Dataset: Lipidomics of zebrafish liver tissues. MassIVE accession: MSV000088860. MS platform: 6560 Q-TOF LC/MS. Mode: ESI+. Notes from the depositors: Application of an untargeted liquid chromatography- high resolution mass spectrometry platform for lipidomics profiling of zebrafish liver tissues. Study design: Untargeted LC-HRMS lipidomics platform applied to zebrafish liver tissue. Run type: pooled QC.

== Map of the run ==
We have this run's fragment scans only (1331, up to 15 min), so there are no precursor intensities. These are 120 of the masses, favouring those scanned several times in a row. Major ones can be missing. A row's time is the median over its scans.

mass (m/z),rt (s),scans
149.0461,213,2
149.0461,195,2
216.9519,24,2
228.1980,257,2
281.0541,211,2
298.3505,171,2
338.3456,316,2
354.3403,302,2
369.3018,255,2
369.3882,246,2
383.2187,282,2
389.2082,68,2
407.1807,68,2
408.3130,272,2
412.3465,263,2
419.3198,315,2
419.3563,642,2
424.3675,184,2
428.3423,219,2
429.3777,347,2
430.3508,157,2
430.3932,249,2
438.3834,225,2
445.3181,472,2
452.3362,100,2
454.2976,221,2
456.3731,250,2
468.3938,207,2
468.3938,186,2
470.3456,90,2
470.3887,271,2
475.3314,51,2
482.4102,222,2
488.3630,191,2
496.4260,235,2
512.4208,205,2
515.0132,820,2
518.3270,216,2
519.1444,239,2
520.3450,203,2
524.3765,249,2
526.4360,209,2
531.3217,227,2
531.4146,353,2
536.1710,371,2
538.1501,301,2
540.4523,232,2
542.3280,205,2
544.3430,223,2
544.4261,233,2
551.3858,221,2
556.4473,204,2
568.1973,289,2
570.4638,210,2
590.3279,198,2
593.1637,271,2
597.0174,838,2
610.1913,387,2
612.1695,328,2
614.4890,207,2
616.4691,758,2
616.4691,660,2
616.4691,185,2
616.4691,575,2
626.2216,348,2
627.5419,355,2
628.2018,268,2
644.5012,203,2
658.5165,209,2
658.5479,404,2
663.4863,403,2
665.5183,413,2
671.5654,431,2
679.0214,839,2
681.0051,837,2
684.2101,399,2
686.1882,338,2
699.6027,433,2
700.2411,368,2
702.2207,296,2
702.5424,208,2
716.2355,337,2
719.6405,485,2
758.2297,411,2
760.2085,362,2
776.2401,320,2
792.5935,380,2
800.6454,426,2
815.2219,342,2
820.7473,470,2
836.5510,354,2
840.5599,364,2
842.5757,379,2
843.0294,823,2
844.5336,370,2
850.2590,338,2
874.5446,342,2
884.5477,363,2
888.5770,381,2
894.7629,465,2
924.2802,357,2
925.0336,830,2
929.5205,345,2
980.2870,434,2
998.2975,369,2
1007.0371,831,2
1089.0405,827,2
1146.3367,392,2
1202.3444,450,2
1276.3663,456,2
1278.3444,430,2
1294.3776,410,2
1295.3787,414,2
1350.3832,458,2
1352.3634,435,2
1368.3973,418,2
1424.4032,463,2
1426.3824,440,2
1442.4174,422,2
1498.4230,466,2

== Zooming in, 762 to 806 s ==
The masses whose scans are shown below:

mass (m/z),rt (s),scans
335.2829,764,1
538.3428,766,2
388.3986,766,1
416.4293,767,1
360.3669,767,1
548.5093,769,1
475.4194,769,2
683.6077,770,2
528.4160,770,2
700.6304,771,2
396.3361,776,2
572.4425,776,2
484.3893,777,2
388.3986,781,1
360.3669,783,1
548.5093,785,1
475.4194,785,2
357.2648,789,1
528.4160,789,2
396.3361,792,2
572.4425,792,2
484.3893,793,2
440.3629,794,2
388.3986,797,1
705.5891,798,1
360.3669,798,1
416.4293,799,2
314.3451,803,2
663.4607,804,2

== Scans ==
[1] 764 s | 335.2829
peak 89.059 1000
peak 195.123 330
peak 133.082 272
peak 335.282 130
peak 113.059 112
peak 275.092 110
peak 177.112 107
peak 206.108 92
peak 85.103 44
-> Likely formula C18H38O5 ([M+H]+, ion C18H39O5+).
Peak assignments: m/z 113.059 C6H9O2+ | m/z 195.123 C8H19O5+ (loss of C10H20) | m/z 335.282 C18H39O5+ precursor

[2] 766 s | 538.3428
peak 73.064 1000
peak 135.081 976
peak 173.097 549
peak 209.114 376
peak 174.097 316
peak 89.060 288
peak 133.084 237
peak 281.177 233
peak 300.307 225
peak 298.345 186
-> The ion is C29H48NO8+.
Peak assignments: m/z 73.064 C4H9O+ | m/z 135.081 C9H11O+ | m/z 281.177 C19H23NO+•

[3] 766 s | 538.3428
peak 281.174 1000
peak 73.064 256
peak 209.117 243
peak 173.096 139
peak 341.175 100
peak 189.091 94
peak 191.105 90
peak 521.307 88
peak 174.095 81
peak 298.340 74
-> Likely formula C29H44O8 ([M+NH4]+, ion C29H48NO8+).
Candidates for C29H44O8 [M+NH4]+, with the chance of each: COCC(C)OCC(O)COc1ccc(C(C)(C)c2ccc(OCC(O)COC(C)COC)cc2)cc1 (in silico): 0.20 | something else: 0.80
Peak assignments: m/z 173.096 C12H13O+ | m/z 189.091 C12H13O2+ | m/z 209.117 C12H17O3+ | m/z 281.174 C16H25O4+ | m/z 521.307 C29H45O8+ (loss of NH3)

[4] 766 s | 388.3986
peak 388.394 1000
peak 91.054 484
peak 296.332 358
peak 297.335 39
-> N-Benzyldimethylstearyl ammonium, CCCCCCCCCCCCCCCCCC[N+](C)(C)Cc1ccccc1 or a close isomer (C27H50N, [M]+).
Peak assignments: m/z 91.054 C7H7+ | m/z 296.332 C20H42N+ (loss of C7H8) | m/z 388.394 C27H50N+ precursor

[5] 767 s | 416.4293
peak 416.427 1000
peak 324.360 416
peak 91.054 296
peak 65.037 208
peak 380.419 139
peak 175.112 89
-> Tentatively benzyl-icosyl-dimethylazanium, CCCCCCCCCCCCCCCCCCCC[N+](C)(C)Cc1ccccc1 or a related isomer (C29H54N, [M]+).
Peak assignments: m/z 91.054 C7H7+ | m/z 324.360 C22H46N+ (loss of C7H8) | m/z 416.427 C29H54N+ precursor

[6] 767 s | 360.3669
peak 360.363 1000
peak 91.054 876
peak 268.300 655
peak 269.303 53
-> Cetalkonium, CCCCCCCCCCCCCCCC[N+](C)(C)Cc1ccccc1 or a close isomer (C25H46N, [M]+).
Peak assignments: m/z 91.054 C7H7+ | m/z 268.300 C18H38N+ (loss of C7H8) | m/z 360.363 C25H46N+ precursor

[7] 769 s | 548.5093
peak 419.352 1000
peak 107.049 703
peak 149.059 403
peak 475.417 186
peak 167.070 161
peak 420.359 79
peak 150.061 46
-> Likely Irganox 1076, CCCCCCCCCCCCCCCCCCOC(=O)CCc1cc(C(C)(C)C)c(O)c(C(C)(C)C)c1 or a close isomer (C35H62O3, [M+NH4]+).
Peak assignments: m/z 107.049 C7H7O+ | m/z 149.059 C9H9O2+ | m/z 167.070 C9H11O3+ | m/z 419.352 C27H47O3+ (loss of C8H19N) | m/z 475.417 C31H55O3+ (loss of C4H11N)

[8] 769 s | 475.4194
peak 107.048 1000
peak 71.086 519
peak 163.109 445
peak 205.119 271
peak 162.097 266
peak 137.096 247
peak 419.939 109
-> Best ion formula, uncertain: C31H55O3+.

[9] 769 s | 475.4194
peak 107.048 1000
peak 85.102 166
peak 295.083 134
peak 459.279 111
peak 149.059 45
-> Best ion formula, uncertain: C31H55O3+.
Candidates for C31H54O3 [M+H]+, with the chance of each: CCCCCCCCCCCCCCCCCCCCCCCC(=O)OCc1ccccc1O (in silico): 0.06 | CCCCCCCCCCCCCCCCCCCCCC(=O)OCCCc1ccc(O)cc1: 0.05 | something else: 0.89
Peak assignments: m/z 85.102 C6H13+ | m/z 107.048 C7H7O+ | m/z 149.059 C9H9O2+

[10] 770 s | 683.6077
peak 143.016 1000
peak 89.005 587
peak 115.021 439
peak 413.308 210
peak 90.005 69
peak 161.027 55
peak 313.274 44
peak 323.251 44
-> Likely formula C42H82O4S ([M+H]+, ion C42H83O4S+).
Candidates for C42H82O4S [M+H]+, with the chance of each: octadecyl 3-(3-octadecoxy-3-oxopropyl)sulfanylpropanoate, CCCCCCCCCCCCCCCCCCOC(=O)CCSCCC(=O)OCCCCCCCCCCCCCCCCCC: 0.45 | CC(C)CCCCCCCCCCCCCCCOC(=O)CCSCCC(=O)OCCCCCCCCCCCCCCCC(C)C: 0.04 | something else: 0.51
Peak assignments: m/z 89.005 C3H5OS+ | m/z 115.021 C5H7OS+ | m/z 143.016 C6H7O2S+ | m/z 161.027 C6H9O3S+ | m/z 313.274 C19H37O3+ | m/z 413.308 C24H45O3S+

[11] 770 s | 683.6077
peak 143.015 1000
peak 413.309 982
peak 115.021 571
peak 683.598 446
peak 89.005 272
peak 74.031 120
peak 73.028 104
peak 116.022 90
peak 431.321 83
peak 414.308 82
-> Tentatively octadecyl 3-(3-octadecoxy-3-oxopropyl)sulfanylpropanoate, CCCCCCCCCCCCCCCCCCOC(=O)CCSCCC(=O)OCCCCCCCCCCCCCCCCCC or a related isomer (C42H82O4S, [M+H]+).
Peak assignments: m/z 73.028 C3H5O2+ | m/z 89.005 C3H5OS+ | m/z 115.021 C5H7OS+ | m/z 143.015 C6H7O2S+ | m/z 413.309 C24H45O3S+ | m/z 431.321 C24H47O4S+ | m/z 683.598 C42H83O4S+ precursor

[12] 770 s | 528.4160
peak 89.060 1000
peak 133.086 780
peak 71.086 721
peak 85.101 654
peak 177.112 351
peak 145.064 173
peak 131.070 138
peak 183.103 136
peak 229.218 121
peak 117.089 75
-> Tentatively CCCCCCCCCCOCCOCCOCCOCCOCCOCCOCCOCCO or a related isomer (C26H54O9, [M+NH4]+). Class: Organooxygen compounds.
Peak assignments: m/z 71.086 C5H11+ | m/z 85.101 C6H13+ | m/z 89.060 C4H9O2+ | m/z 131.070 C6H11O3+ | m/z 133.086 C6H13O3+ | m/z 145.064 C10H9O+ | m/z 177.112 C8H17O4+ | m/z 183.103 C13H13N+•

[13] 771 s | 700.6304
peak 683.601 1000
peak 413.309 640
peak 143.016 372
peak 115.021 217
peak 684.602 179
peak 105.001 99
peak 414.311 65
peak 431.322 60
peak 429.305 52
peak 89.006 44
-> Best ion formula, uncertain: C42H86NO4S+.
Candidates for C42H82O4S [M+NH4]+, with the chance of each: octadecyl 3-(3-octadecoxy-3-oxopropyl)sulfanylpropanoate, CCCCCCCCCCCCCCCCCCOC(=O)CCSCCC(=O)OCCCCCCCCCCCCCCCCCC: 0.44 | something else: 0.56
Peak assignments: m/z 89.006 C3H5OS+ | m/z 105.001 C3H5O2S+ | m/z 115.021 C5H7OS+ | m/z 143.016 C6H7O2S+ | m/z 683.601 C42H83O4S+ (loss of NH3)

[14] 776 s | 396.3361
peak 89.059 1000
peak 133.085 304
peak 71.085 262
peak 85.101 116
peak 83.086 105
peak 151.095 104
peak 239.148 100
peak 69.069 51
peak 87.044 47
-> Likely formula C20H42O6 ([M+NH4]+, ion C20H46NO6+). Class: Organooxygen compounds.
Candidates for C20H42O6 [M+NH4]+, with the chance of each: 2-[2-[2-[2-(2-decoxyethoxy)ethoxy]ethoxy]ethoxy]ethanol, CCCCCCCCCCOCCOCCOCCOCCOCCO: 0.14 | CCCCCCCCC(C)OCCOCCOCCOCCOCCO: 0.13 | CCCCCCC(C)CCOCCOCCOCCOCCOCCO: 0.04 | CCCCCCCC(CC)OCCOCCOCCOCCOCCO: 0.03 | something else: 0.66
Peak assignments: m/z 69.069 C5H9+ | m/z 71.085 C5H11+ | m/z 83.086 C6H11+ | m/z 85.101 C6H13+ | m/z 87.044 C4H7O2+ | m/z 89.059 C4H9O2+ | m/z 133.085 C6H13O3+ | m/z 239.148 C10H23O6+ (loss of C10H23N)

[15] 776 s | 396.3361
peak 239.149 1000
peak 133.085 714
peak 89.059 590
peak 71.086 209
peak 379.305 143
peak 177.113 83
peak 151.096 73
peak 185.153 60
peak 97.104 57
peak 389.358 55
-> Likely formula C20H42O6 ([M+NH4]+, ion C20H46NO6+). Class: Organooxygen compounds.
Candidates for C20H42O6 [M+NH4]+, with the chance of each: 2-[2-[2-[2-(2-decoxyethoxy)ethoxy]ethoxy]ethoxy]ethanol, CCCCCCCCCCOCCOCCOCCOCCOCCO: 0.56 | CCCCC(C)CCCCOCCOCCOCCOCCOCCO: 0.06 | CCCCCC(CCC)COCCOCCOCCOCCOCCO: 0.04 | something else: 0.34
Peak assignments: m/z 71.086 C5H11+ | m/z 89.059 C4H9O2+ | m/z 133.085 C6H13O3+ | m/z 151.096 C6H15O4+ | m/z 177.113 C8H17O4+ | m/z 185.153 C11H21O2+ | m/z 239.149 C10H23O6+ (loss of C10H23N) | m/z 379.305 C20H43O6+ (loss of NH3)

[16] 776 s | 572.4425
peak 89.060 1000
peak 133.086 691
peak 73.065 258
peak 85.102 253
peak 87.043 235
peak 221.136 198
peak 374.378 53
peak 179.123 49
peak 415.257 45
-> Likely formula C28H58O10 ([M+NH4]+, ion C28H62NO10+).
Candidates for C28H58O10 [M+NH4]+, with the chance of each: CCCCCCCCCCOCCOCCOCCOCCOCCOCCOCCOCCOCCO: 0.53 | CC(C)CCCCCCCOCCOCCOCCOCCOCCOCCOCCOCCOCCO: 0.04 | something else: 0.43
Peak assignments: m/z 73.065 C4H9O+ | m/z 85.102 C6H13+ | m/z 87.043 C4H7O2+ | m/z 89.060 C4H9O2+ | m/z 133.086 C6H13O3+ | m/z 374.378 C26H48N+

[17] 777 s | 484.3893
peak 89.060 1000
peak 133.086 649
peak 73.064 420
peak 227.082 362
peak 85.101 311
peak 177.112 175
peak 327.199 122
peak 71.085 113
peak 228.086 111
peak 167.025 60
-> Likely formula C24H50O8 ([M+NH4]+, ion C24H54NO8+). Class: Organooxygen compounds.
Peak assignments: m/z 71.085 C5H11+ | m/z 73.064 C4H9O+ | m/z 85.101 C6H13+ | m/z 89.060 C4H9O2+ | m/z 133.086 C6H13O3+ | m/z 177.112 C8H17O4+ | m/z 327.199 C14H31O8+ (loss of C10H23N)

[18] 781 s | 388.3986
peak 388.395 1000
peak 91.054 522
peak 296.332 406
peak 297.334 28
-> N-Benzyldimethylstearyl ammonium, CCCCCCCCCCCCCCCCCC[N+](C)(C)Cc1ccccc1 or a close isomer (C27H50N, [M]+).
Peak assignments: m/z 91.054 C7H7+ | m/z 296.332 C20H42N+ (loss of C7H8) | m/z 388.395 C27H50N+ precursor

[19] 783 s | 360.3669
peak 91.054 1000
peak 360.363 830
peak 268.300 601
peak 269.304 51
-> Cetalkonium, CCCCCCCCCCCCCCCC[N+](C)(C)Cc1ccccc1 or a close isomer (C25H46N, [M]+). Class: Benzene and substituted derivatives.
Peak assignments: m/z 91.054 C7H7+ | m/z 268.300 C18H38N+ (loss of C7H8) | m/z 360.363 C25H46N+ precursor

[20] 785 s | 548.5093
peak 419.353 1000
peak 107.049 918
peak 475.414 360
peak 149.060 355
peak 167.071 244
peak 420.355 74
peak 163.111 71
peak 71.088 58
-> Likely Irganox 1076, CCCCCCCCCCCCCCCCCCOC(=O)CCc1cc(C(C)(C)C)c(O)c(C(C)(C)C)c1 or a close isomer (C35H62O3, [M+NH4]+).
Peak assignments: m/z 107.049 C7H7O+ | m/z 149.060 C9H9O2+ | m/z 163.111 C11H15O+ | m/z 167.071 C9H11O3+ | m/z 419.353 C27H47O3+ (loss of C8H19N) | m/z 475.414 C31H55O3+ (loss of C4H11N)

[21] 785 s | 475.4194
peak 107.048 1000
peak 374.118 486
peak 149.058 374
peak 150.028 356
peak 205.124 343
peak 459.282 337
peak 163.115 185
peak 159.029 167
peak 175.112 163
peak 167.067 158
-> The ion is C31H55O3+. This scan alone may not settle the call. Some main peaks are unassigned, so the spectrum may be mixed.

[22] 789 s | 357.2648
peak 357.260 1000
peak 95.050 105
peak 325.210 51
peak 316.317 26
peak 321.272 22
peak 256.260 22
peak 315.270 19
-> The ion is C18H38NaO5+. This ion alone may not settle the call.

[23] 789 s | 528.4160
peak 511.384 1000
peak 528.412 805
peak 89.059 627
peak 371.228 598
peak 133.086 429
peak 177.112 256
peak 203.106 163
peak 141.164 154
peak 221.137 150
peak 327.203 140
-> Tentatively CCCCCCCCCCOCCOCCOCCOCCOCCOCCOCCOCCO or a related isomer (C26H54O9, [M+NH4]+).
Peak assignments: m/z 89.059 C4H9O2+ | m/z 133.086 C6H13O3+ | m/z 141.164 C10H21+ | m/z 177.112 C8H17O4+ | m/z 203.106 C13H15O2+ | m/z 221.137 C10H21O5+ | m/z 371.228 C16H35O9+ (loss of C10H23N) | m/z 511.384 C26H55O9+ (loss of NH3) | m/z 528.412 C26H58NO9+ precursor

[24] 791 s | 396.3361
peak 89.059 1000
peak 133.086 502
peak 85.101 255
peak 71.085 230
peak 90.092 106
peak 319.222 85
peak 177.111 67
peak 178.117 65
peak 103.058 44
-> Likely formula C20H42O6 ([M+NH4]+, ion C20H46NO6+). Class: Organooxygen compounds.
Candidates for C20H42O6 [M+NH4]+, with the chance of each: 2-[2-[2-[2-(2-decoxyethoxy)ethoxy]ethoxy]ethoxy]ethanol, CCCCCCCCCCOCCOCCOCCOCCOCCO: 0.14 | CCCCCCCCC(C)OCCOCCOCCOCCOCCO: 0.13 | CCCCCCC(C)CCOCCOCCOCCOCCOCCO: 0.04 | CCCCCCCC(CC)OCCOCCOCCOCCOCCO: 0.03 | something else: 0.66
Peak assignments: m/z 71.085 C5H11+ | m/z 85.101 C6H13+ | m/z 89.059 C4H9O2+ | m/z 133.086 C6H13O3+

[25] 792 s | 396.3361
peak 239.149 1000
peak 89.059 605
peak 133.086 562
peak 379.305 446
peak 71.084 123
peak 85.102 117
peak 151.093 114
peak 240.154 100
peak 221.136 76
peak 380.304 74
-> Likely formula C20H42O6 ([M+NH4]+, ion C20H46NO6+).
Candidates for C20H42O6 [M+NH4]+, with the chance of each: 2-[2-[2-[2-(2-decoxyethoxy)ethoxy]ethoxy]ethoxy]ethanol, CCCCCCCCCCOCCOCCOCCOCCOCCO: 0.56 | CCCCC(C)CCCCOCCOCCOCCOCCOCCO: 0.06 | CCCCCC(CCC)COCCOCCOCCOCCOCCO: 0.04 | something else: 0.34
Peak assignments: m/z 71.084 C5H11+ | m/z 85.102 C6H13+ | m/z 89.059 C4H9O2+ | m/z 133.086 C6H13O3+ | m/z 239.149 C10H23O6+ (loss of C10H23N) | m/z 379.305 C20H43O6+ (loss of NH3)

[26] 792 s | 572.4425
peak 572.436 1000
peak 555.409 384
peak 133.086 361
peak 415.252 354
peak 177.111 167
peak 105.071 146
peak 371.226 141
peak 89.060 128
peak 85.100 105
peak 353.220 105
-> Tentatively CCCCCCCCCCOCCOCCOCCOCCOCCOCCOCCOCCOCCO or a related isomer (C28H58O10, [M+NH4]+). Class: Organooxygen compounds.
Candidates for C28H58O10 [M+NH4]+, with the chance of each: CCCCCCCCCCOCCOCCOCCOCCOCCOCCOCCOCCOCCO: 0.31 | CC(C)CCCCCCCOCCOCCOCCOCCOCCOCCOCCOCCOCCO: 0.06 | something else: 0.63
Peak assignments: m/z 85.100 C6H13+ | m/z 89.060 C4H9O2+ | m/z 133.086 C6H13O3+ | m/z 177.111 C8H17O4+ | m/z 371.226 C16H35O9+ | m/z 415.252 C18H39O10+ (loss of C10H23N) | m/z 555.409 C28H59O10+ (loss of NH3) | m/z 572.436 C28H62NO10+ precursor

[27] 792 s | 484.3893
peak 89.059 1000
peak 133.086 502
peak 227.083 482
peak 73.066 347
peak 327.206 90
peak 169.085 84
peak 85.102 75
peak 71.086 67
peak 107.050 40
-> Likely formula C24H50O8 ([M+NH4]+, ion C24H54NO8+). Class: Organooxygen compounds.
Peak assignments: m/z 71.086 C5H11+ | m/z 73.066 C4H9O+ | m/z 85.102 C6H13+ | m/z 89.059 C4H9O2+ | m/z 133.086 C6H13O3+ | m/z 169.085 C9H13O3+

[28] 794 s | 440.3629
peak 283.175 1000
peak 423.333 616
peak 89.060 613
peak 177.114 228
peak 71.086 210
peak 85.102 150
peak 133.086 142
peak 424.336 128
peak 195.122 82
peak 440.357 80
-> The ion is C22H50NO7+.
Peak assignments: m/z 71.086 C5H11+ | m/z 85.102 C6H13+ | m/z 89.060 C4H9O2+ | m/z 133.086 C6H13O3+ | m/z 177.114 C11H15NO+• | m/z 195.122 C8H19O5+ | m/z 283.175 C12H27O7+ (loss of C10H23N) | m/z 423.333 C22H47O7+ (loss of NH3) | m/z 440.357 C22H50NO7+ precursor

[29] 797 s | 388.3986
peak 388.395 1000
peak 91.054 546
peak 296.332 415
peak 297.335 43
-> N-Benzyldimethylstearyl ammonium, CCCCCCCCCCCCCCCCCC[N+](C)(C)Cc1ccccc1 or a close isomer (C27H50N, [M]+).
Peak assignments: m/z 91.054 C7H7+ | m/z 296.332 C20H42N+ (loss of C7H8) | m/z 388.395 C27H50N+ precursor

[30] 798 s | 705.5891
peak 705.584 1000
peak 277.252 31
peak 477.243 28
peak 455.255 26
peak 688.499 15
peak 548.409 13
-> Best ion formula, uncertain: C42H82NaO4S+. This ion alone may not settle the call.

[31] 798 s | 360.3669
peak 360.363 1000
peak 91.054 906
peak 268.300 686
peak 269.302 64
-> Cetalkonium, CCCCCCCCCCCCCCCC[N+](C)(C)Cc1ccccc1 or a close isomer (C25H46N, [M]+).
Peak assignments: m/z 91.054 C7H7+ | m/z 268.300 C18H38N+ (loss of C7H8) | m/z 360.363 C25H46N+ precursor

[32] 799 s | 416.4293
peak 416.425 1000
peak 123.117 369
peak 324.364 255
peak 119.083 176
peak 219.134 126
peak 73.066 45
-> The ion is C29H54N+.
Candidates, with the chance of each: dimethyl-octadecyl-(1-phenylpropyl)azanium, CCCCCCCCCCCCCCCCCC[N+](C)(C)C(CC)c1ccccc1 as [M]+: 0.13 | CC(C)CCCC(C)C1CCC2C3CCC4CC(N(C)C)CCC4(C)C3CCC12C as [M+H]+: 0.08 | benzyl-icosyl-dimethylazanium, CCCCCCCCCCCCCCCCCCCC[N+](C)(C)Cc1ccccc1 as [M]+: 0.07 | something else: 0.72
Peak assignments: m/z 123.117 C9H15+ | m/z 324.364 C22H46N+ (loss of C7H8) | m/z 416.425 C29H54N+ precursor

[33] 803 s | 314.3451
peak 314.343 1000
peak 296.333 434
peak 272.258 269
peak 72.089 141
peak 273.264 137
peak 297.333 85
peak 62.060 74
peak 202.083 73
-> Best ion formula, uncertain: C20H44NO+.

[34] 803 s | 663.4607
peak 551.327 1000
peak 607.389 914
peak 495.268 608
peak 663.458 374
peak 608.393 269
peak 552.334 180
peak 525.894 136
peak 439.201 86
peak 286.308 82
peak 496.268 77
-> [M+H]+ of C42H63O4P, probably Tris(2,4-di-tert-butylphenyl)phosphate, CC(C)(C)c1ccc(OP(=O)(Oc2ccc(C(C)(C)C)cc2C(C)(C)C)Oc2ccc(C(C)(C)C)cc2C(C)(C)C)c(C(C)(C)C)c1.
Candidates for C42H63O4P [M+H]+, with the chance of each: Tris(2,4-di-tert-butylphenyl)phosphate, CC(C)(C)c1ccc(OP(=O)(Oc2ccc(C(C)(C)C)cc2C(C)(C)C)Oc2ccc(C(C)(C)C)cc2C(C)(C)C)c(C(C)(C)C)c1: 0.86 | something else: 0.14
Peak assignments: m/z 439.201 C26H32O4P+ | m/z 495.268 C30H40O4P+ (loss of C12H24) | m/z 551.327 C34H48O4P+ (loss of C8H16) | m/z 552.334 C34H49O4P+• | m/z 607.389 C38H56O4P+ (loss of C4H8) | m/z 663.458 C42H64O4P+ precursor

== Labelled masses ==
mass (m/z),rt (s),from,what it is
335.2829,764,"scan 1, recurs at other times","probably C18H38O5 [M+H]+ (perhaps background, or a peak's tail)"
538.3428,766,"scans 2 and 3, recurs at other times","probably C29H44O8 [M+NH4]+ (perhaps background, or a peak's tail)"
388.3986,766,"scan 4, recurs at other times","N-Benzyldimethylstearyl ammonium or an isomer, C27H50N [M]+, usually a lab contaminant (perhaps background, or a peak's tail)"
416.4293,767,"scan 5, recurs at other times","tentatively benzyl-icosyl-dimethylazanium or an isomer, C29H54N [M]+ (perhaps background, or a peak's tail)"
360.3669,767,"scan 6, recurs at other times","Cetalkonium or an isomer, C25H46N [M]+, usually a lab contaminant (perhaps background, or a peak's tail)"
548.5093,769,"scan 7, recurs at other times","likely Irganox 1076 or an isomer, C35H62O3 [M+NH4]+, usually a lab contaminant (perhaps background, or a peak's tail)"
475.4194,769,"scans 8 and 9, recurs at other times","tentatively C31H55O3+ (perhaps background, or a peak's tail)"
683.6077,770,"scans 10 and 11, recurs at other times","tentatively octadecyl 3-(3-octadecoxy-3-oxopropyl)sulfanylpropanoate or an isomer, C42H82O4S [M+H]+, usually a lab contaminant (perhaps background, or a peak's tail)"
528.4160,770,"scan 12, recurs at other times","tentatively CCCCCCCCCCOCCOCCOCCOCCOCCOCCOCCOCCO or an isomer, C26H54O9 [M+NH4]+, usually a lab contaminant (perhaps background, or a peak's tail)"
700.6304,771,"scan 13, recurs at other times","tentatively C42H86NO4S+ (perhaps background, or a peak's tail)"
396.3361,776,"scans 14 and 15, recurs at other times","probably C20H42O6 [M+NH4]+ (perhaps background, or a peak's tail)"
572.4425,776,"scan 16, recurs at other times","probably C28H58O10 [M+NH4]+ (perhaps background, or a peak's tail)"
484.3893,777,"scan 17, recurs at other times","probably C24H50O8 [M+NH4]+ (perhaps background, or a peak's tail)"
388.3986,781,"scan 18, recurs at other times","N-Benzyldimethylstearyl ammonium or an isomer, C27H50N [M]+, usually a lab contaminant (perhaps background, or a peak's tail)"
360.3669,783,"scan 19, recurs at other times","Cetalkonium or an isomer, C25H46N [M]+, usually a lab contaminant (perhaps background, or a peak's tail)"
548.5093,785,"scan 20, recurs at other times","likely Irganox 1076 or an isomer, C35H62O3 [M+NH4]+, usually a lab contaminant (perhaps background, or a peak's tail)"
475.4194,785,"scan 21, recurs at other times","probably C31H55O3+ (the spectrum may be mixed) (perhaps background, or a peak's tail)"
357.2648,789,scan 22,probably C18H38NaO5+
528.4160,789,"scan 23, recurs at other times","tentatively CCCCCCCCCCOCCOCCOCCOCCOCCOCCOCCOCCO or an isomer, C26H54O9 [M+NH4]+, usually a lab contaminant (perhaps background, or a peak's tail)"
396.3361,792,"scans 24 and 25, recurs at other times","probably C20H42O6 [M+NH4]+ (perhaps background, or a peak's tail)"
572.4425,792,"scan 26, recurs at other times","tentatively CCCCCCCCCCOCCOCCOCCOCCOCCOCCOCCOCCOCCO or an isomer, C28H58O10 [M+NH4]+, usually a lab contaminant (perhaps background, or a peak's tail)"
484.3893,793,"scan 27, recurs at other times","probably C24H50O8 [M+NH4]+ (perhaps background, or a peak's tail)"
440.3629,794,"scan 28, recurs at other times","C22H50NO7+ (perhaps background, or a peak's tail)"
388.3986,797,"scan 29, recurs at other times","N-Benzyldimethylstearyl ammonium or an isomer, C27H50N [M]+, usually a lab contaminant (perhaps background, or a peak's tail)"
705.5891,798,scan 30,tentatively C42H82NaO4S+
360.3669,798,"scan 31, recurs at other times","Cetalkonium or an isomer, C25H46N [M]+, usually a lab contaminant (perhaps background, or a peak's tail)"
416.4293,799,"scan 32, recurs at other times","C29H54N+ (perhaps background, or a peak's tail)"
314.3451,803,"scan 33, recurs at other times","tentatively C20H44NO+ (perhaps background, or a peak's tail)"
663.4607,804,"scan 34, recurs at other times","likely Tris(2,4-di-tert-butylphenyl)phosphate, C42H63O4P [M+H]+, usually a lab contaminant (perhaps background, or a peak's tail)"